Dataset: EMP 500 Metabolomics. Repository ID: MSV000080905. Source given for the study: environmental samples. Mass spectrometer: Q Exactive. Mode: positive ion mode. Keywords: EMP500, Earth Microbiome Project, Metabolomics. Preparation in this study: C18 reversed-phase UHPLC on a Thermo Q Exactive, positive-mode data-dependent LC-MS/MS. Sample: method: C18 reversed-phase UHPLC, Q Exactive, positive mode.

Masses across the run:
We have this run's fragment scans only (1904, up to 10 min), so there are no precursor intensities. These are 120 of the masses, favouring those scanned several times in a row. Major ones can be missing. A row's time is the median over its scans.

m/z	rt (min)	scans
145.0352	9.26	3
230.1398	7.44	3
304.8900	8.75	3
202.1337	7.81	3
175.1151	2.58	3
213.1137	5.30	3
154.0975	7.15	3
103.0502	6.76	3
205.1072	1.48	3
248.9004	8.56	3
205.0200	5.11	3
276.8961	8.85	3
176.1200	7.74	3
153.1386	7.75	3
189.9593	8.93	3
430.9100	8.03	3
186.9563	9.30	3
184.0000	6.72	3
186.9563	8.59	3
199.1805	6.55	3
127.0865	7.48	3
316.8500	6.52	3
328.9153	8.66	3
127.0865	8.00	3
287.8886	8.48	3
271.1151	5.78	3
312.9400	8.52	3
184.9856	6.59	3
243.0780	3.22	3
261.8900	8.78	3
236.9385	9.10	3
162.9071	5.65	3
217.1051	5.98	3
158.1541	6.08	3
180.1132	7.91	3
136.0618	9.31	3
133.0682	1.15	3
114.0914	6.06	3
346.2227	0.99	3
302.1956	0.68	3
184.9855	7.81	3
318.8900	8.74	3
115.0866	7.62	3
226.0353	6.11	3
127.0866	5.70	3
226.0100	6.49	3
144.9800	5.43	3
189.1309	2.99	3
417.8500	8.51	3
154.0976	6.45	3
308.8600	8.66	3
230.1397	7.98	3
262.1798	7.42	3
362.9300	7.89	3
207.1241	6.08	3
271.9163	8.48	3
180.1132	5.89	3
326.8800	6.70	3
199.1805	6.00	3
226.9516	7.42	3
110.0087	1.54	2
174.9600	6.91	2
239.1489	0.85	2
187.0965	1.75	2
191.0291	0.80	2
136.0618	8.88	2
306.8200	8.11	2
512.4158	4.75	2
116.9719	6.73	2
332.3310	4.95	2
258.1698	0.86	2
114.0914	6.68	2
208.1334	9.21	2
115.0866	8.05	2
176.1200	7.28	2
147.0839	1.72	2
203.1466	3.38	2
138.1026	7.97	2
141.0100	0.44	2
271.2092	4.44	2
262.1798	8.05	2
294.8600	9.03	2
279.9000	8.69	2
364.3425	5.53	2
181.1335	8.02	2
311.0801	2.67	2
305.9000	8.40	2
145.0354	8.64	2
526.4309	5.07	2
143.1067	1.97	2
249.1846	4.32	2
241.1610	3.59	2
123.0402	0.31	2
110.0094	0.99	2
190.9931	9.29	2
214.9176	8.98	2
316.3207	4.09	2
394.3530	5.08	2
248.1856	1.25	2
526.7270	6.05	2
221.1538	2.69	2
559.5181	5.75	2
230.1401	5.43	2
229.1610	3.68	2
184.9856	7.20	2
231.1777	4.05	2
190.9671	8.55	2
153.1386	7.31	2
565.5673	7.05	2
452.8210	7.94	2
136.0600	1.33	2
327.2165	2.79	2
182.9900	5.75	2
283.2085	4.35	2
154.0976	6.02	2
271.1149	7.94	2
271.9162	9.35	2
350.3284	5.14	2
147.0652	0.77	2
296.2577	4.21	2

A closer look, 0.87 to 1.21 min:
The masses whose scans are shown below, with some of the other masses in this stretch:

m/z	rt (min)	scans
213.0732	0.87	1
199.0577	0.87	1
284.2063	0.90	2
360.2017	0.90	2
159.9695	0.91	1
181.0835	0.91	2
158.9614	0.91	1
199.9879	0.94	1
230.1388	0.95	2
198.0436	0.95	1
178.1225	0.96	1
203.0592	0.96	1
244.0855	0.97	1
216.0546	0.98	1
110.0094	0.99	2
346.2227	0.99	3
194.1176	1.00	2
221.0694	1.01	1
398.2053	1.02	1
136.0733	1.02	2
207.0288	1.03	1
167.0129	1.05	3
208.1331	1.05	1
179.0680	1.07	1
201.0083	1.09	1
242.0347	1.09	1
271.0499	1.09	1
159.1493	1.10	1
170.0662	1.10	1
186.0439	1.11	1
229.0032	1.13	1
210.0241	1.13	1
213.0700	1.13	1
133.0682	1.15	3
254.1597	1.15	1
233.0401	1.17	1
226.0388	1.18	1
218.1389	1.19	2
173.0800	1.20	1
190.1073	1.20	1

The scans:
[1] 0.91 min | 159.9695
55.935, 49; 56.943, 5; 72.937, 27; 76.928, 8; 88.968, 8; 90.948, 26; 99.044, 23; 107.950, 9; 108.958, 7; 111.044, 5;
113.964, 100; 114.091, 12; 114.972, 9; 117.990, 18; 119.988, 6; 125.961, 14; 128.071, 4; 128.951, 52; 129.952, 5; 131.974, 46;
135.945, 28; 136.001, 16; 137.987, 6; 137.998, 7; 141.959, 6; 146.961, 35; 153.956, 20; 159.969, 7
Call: Likely inorganic or metal-containing ion.

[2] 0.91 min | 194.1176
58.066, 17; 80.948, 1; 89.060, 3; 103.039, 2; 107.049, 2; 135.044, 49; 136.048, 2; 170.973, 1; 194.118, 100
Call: Likely formula C11H16NO2 ([M]+, ion C11H16NO2+).
Possible structures for C11H16NO2 [M]+ (probability): (4-carboxyphenyl)methyl-trimethylazanium, C[N+](C)(C)Cc1ccc(C(=O)O)cc1: 57%; (3-carboxyphenyl)methyl-trimethylazanium, C[N+](C)(C)Cc1cccc(C(=O)O)c1: 6%; none of these: 37%
Peaks: 58.066 = C3H8N+; 107.049 = C7H7O+; 135.044 = C8H7O2+; 194.118 = C11H16NO2+ (precursor)

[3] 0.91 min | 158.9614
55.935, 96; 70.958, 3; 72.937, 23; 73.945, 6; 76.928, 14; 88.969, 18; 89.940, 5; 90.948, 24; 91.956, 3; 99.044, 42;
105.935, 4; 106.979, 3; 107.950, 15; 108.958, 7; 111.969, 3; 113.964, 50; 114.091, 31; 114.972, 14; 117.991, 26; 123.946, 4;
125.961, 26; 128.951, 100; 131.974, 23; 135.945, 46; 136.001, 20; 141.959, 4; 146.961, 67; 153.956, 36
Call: Likely salt cluster ion.

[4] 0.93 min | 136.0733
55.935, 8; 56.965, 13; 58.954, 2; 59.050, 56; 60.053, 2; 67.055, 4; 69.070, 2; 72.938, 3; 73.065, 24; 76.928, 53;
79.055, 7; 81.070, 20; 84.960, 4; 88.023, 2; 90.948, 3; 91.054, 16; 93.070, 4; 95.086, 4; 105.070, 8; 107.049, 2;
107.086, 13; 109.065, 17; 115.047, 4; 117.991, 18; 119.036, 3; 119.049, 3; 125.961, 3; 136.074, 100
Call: The ion is C6H11NNaO+. Another ion of the same compound would help confirm this.

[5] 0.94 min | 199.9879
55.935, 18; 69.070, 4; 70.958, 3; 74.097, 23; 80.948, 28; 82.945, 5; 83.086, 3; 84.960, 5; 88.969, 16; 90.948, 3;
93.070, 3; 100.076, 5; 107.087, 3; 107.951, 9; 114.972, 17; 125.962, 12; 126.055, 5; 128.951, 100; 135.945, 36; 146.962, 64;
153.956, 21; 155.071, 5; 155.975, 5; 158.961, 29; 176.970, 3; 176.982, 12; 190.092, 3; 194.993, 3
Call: Likely inorganic or metal-containing ion.

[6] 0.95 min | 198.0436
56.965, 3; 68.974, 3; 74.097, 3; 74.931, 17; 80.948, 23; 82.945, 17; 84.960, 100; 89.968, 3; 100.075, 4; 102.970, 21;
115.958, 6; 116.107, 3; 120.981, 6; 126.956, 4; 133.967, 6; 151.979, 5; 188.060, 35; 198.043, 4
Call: Likely calcium adduct ion: CaC7H12NO3+.

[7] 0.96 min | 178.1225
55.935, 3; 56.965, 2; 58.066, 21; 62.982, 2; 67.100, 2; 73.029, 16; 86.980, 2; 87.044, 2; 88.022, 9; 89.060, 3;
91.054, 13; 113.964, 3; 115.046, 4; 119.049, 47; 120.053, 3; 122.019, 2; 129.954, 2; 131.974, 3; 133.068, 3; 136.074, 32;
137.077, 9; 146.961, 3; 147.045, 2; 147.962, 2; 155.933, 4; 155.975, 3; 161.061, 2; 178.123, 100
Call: The ion is C11H16NO+.
Possible structures for C11H16NO [M]+ (probability): trimethyl(phenacyl)azanium, C[N+](C)(C)CC(=O)c1ccccc1: 40%; (2-formylphenyl)methyl-trimethylazanium, C[N+](C)(C)Cc1ccccc1C=O: 14%; (3-formylphenyl)methyl-trimethylazanium, C[N+](C)(C)Cc1cccc(C=O)c1: 10%; (4-formylphenyl)methyl-trimethylazanium, C[N+](C)(C)Cc1ccc(C=O)cc1: 3%; none of these: 33%
Peaks: 58.066 = C3H8N+; 91.054 = C7H7+; 119.049 = C8H7O+; 178.123 = C11H16NO+ (precursor)

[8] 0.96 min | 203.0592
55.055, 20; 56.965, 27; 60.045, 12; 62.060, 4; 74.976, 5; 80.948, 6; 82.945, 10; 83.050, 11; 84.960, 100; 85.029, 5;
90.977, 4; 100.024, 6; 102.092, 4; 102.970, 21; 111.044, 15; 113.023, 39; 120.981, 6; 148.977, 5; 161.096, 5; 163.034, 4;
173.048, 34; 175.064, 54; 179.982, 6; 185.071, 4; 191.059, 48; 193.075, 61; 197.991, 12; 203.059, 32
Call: Likely calcium adduct ion: CaC7H15O4+. A better scan would help confirm this.

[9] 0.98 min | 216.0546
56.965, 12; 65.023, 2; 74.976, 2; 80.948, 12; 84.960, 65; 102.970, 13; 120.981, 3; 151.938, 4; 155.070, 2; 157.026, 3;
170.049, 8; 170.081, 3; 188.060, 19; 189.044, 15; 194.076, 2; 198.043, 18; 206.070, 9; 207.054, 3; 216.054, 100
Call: Likely calcium adduct ion: CaC7H14NO4+.

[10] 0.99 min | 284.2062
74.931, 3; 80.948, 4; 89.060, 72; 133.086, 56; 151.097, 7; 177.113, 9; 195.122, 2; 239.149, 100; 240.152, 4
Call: Likely formula C12H26O6 ([M+NH4]+, ion C12H30NO6+). Likely class: Organooxygen compounds.
Possible structures for C12H26O6 [M+NH4]+ (probability): 3,6,9,12,15-Pentaoxaheptadecan-1-ol, CCOCCOCCOCCOCCOCCO: 54%; none of these: 46%
Peaks: 89.060 = C4H9O2+; 133.086 = C6H13O3+; 151.097 = C6H15O4+; 239.149 = C10H23O6+

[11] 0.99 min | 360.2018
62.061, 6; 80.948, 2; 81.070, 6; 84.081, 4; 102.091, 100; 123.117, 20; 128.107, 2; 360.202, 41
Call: Likely formula C17H29NO7 ([M+H]+, ion C17H30NO7+).
Possible structures for C17H29NO7 [M+H]+ (probability): CC1(C)CC(OC(=O)CC(CC(=O)O)C(=O)O)CC(C)(C)N1CCO (in silico): 13%; none of these: 87%
Peaks: 62.061 = C2H8NO+; 81.070 = C6H9+; 84.081 = C5H10N+; 102.091 = C5H12NO+; 123.117 = C9H15+; 360.202 = C17H30NO7+ (precursor)

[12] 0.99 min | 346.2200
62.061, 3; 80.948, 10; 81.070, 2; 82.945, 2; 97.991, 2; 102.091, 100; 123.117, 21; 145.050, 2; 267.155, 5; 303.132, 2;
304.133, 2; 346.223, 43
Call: Likely formula C17H31NO6 ([M+H]+, ion C17H32NO6+).
Possible structures for C17H31NO6 [M+H]+ (probability): CC1(C)CC(OC(=O)CCC(=O)OCCO)CC(C)(C)N1CCO (in silico): 16%; CC1(C)CC(OCCOC(=O)CCC(=O)O)CC(C)(C)N1CCO (in silico): 5%; none of these: 79%
Peaks: 102.091 = C5H12NO+; 123.117 = C9H15+; 346.223 = C17H32NO6+ (precursor)

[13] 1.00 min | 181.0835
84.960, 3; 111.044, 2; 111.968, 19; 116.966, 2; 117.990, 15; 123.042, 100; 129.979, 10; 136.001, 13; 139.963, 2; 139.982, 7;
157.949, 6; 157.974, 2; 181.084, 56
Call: Ion formula probably C8H14NaO3+.
Possible structures for C8H14O3 [M+Na]+ (probability): 1-hydroxypropyl 2-methylbut-2-enoate, CC=C(C)C(=O)OC(O)CC: 30%; 1-hydroxypropyl 3-methylbut-2-enoate, CCC(O)OC(=O)C=C(C)C: 8%; 4-hydroxy-4-methylheptane-2,6-dione, CC(=O)CC(C)(O)CC(C)=O: 4%; none of these: 58%
Peaks: 123.042 = C5H8NaO2+; 181.084 = C8H14NaO3+ (precursor)

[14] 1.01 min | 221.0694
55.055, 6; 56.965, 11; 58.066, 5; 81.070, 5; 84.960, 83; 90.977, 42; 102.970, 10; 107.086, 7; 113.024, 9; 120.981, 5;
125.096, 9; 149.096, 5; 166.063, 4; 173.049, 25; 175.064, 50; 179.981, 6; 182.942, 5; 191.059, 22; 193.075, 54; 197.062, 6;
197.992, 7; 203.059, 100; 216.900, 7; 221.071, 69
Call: Likely calcium adduct ion: CaC7H17O5+. A better scan would help confirm this.

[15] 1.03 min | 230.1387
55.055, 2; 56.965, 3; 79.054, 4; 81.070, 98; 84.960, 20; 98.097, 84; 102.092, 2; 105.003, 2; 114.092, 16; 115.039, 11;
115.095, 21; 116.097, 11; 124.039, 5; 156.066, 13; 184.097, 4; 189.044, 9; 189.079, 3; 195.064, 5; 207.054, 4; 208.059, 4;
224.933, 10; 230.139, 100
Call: The ion is C11H20NO4+.
Peaks: 79.054 = C6H7+; 81.070 = C6H9+; 98.097 = C6H12N+; 114.092 = C6H12NO+; 115.039 = C5H7O3+; 124.039 = C6H6NO2+; 156.066 = C7H10NO3+; 230.139 = C11H20NO4+ (precursor)

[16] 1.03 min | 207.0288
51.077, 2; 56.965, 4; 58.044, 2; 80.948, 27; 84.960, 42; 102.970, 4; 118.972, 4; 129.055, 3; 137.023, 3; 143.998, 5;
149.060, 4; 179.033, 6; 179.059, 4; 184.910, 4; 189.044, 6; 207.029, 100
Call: Likely formula C10H6O5 ([M+H]+, ion C10H7O5+).

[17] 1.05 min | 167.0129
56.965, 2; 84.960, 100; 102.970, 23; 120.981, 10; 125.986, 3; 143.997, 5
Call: Likely inorganic or metal-containing ion.

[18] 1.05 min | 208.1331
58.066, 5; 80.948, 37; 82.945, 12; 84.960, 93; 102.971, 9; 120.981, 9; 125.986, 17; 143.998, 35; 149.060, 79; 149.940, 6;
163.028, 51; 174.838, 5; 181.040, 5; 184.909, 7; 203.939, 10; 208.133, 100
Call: Ion formula probably C12H18NO2+. Much of the strong signal is not assigned to this ion.

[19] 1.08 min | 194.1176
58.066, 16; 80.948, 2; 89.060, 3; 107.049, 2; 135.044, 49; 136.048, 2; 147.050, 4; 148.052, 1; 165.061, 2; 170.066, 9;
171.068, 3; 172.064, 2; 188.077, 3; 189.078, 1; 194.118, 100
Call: The ion is C11H16NO2+. A better scan would help confirm this.
Possible structures for C11H15NO2 [M+H]+ (probability): 3,4-Methylenedioxy-N-methylamphetamine (MDMA), CNC(C)Cc1ccc2c(c1)OCO2: 15%; 1-(1,3-benzodioxol-4-yl)-N-methylpropan-2-amine, CNC(C)Cc1cccc2c1OCO2: 5%; 1,3-Benzodioxolylbutanamine, CCC(N)Cc1ccc2c(c1)OCO2: 4%; none of these: 76%
Peaks: 58.066 = C3H8N+; 107.049 = C7H7O+; 135.044 = C8H7O2+; 194.118 = C11H16NO2+ (precursor)

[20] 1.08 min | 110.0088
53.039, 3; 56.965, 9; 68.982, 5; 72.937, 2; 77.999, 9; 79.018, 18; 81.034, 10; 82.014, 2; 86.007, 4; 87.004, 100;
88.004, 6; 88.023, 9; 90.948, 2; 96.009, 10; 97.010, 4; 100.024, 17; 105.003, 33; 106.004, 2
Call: Likely magnesium adduct ion: MgC3H4NO2+.

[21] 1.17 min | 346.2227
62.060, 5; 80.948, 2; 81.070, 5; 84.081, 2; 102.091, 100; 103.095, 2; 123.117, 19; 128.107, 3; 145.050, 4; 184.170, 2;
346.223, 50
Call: Likely formula C17H31NO6 ([M+H]+, ion C17H32NO6+).
Possible structures for C17H31NO6 [M+H]+ (probability): CC1(C)CC(OC(=O)CCC(=O)OCCO)CC(C)(C)N1CCO (in silico): 16%; CC1(C)CC(OCCOC(=O)CCC(=O)O)CC(C)(C)N1CCO (in silico): 5%; none of these: 79%
Peaks: 62.060 = C2H8NO+; 81.070 = C6H9+; 102.091 = C5H12NO+; 123.117 = C9H15+; 145.050 = C6H9O4+; 346.223 = C17H32NO6+ (precursor)

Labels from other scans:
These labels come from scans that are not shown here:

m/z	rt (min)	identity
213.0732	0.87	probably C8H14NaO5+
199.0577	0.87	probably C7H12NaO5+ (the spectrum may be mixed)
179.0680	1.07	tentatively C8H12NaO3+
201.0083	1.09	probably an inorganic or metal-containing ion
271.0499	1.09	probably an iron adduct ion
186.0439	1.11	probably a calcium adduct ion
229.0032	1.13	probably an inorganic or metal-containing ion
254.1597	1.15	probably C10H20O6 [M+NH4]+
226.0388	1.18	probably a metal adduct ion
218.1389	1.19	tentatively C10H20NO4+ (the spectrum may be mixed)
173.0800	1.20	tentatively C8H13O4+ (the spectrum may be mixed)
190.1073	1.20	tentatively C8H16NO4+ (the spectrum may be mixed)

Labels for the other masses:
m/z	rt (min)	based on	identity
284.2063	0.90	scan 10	probably C12H26O6 [M+NH4]+
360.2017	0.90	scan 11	probably C17H29NO7 [M+H]+
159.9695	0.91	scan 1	probably an inorganic or metal-containing ion
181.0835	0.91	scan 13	tentatively C8H14NaO3+
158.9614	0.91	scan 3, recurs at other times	probably a salt cluster ion (perhaps background, or a peak's tail)
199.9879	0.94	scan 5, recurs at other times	probably an inorganic or metal-containing ion (perhaps background, or a peak's tail)
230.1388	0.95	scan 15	C11H20NO4+
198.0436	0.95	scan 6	probably a calcium adduct ion
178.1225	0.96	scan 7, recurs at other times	C11H16NO+ (perhaps background, or a peak's tail)
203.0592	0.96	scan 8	probably a calcium adduct ion
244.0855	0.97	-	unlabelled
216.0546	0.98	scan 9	probably a calcium adduct ion
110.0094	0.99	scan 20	probably a magnesium adduct ion
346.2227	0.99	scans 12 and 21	probably C17H31NO6 [M+H]+
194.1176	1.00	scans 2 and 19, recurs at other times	probably C11H16NO2 [M]+ (perhaps background, or a peak's tail)
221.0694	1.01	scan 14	probably a calcium adduct ion
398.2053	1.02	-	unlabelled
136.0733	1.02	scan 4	probably C6H11NNaO+
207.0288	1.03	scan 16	probably C10H6O5 [M+H]+
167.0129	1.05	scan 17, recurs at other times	probably an inorganic or metal-containing ion (perhaps background, or a peak's tail)
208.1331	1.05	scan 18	tentatively C12H18NO2+ (the spectrum may be mixed)
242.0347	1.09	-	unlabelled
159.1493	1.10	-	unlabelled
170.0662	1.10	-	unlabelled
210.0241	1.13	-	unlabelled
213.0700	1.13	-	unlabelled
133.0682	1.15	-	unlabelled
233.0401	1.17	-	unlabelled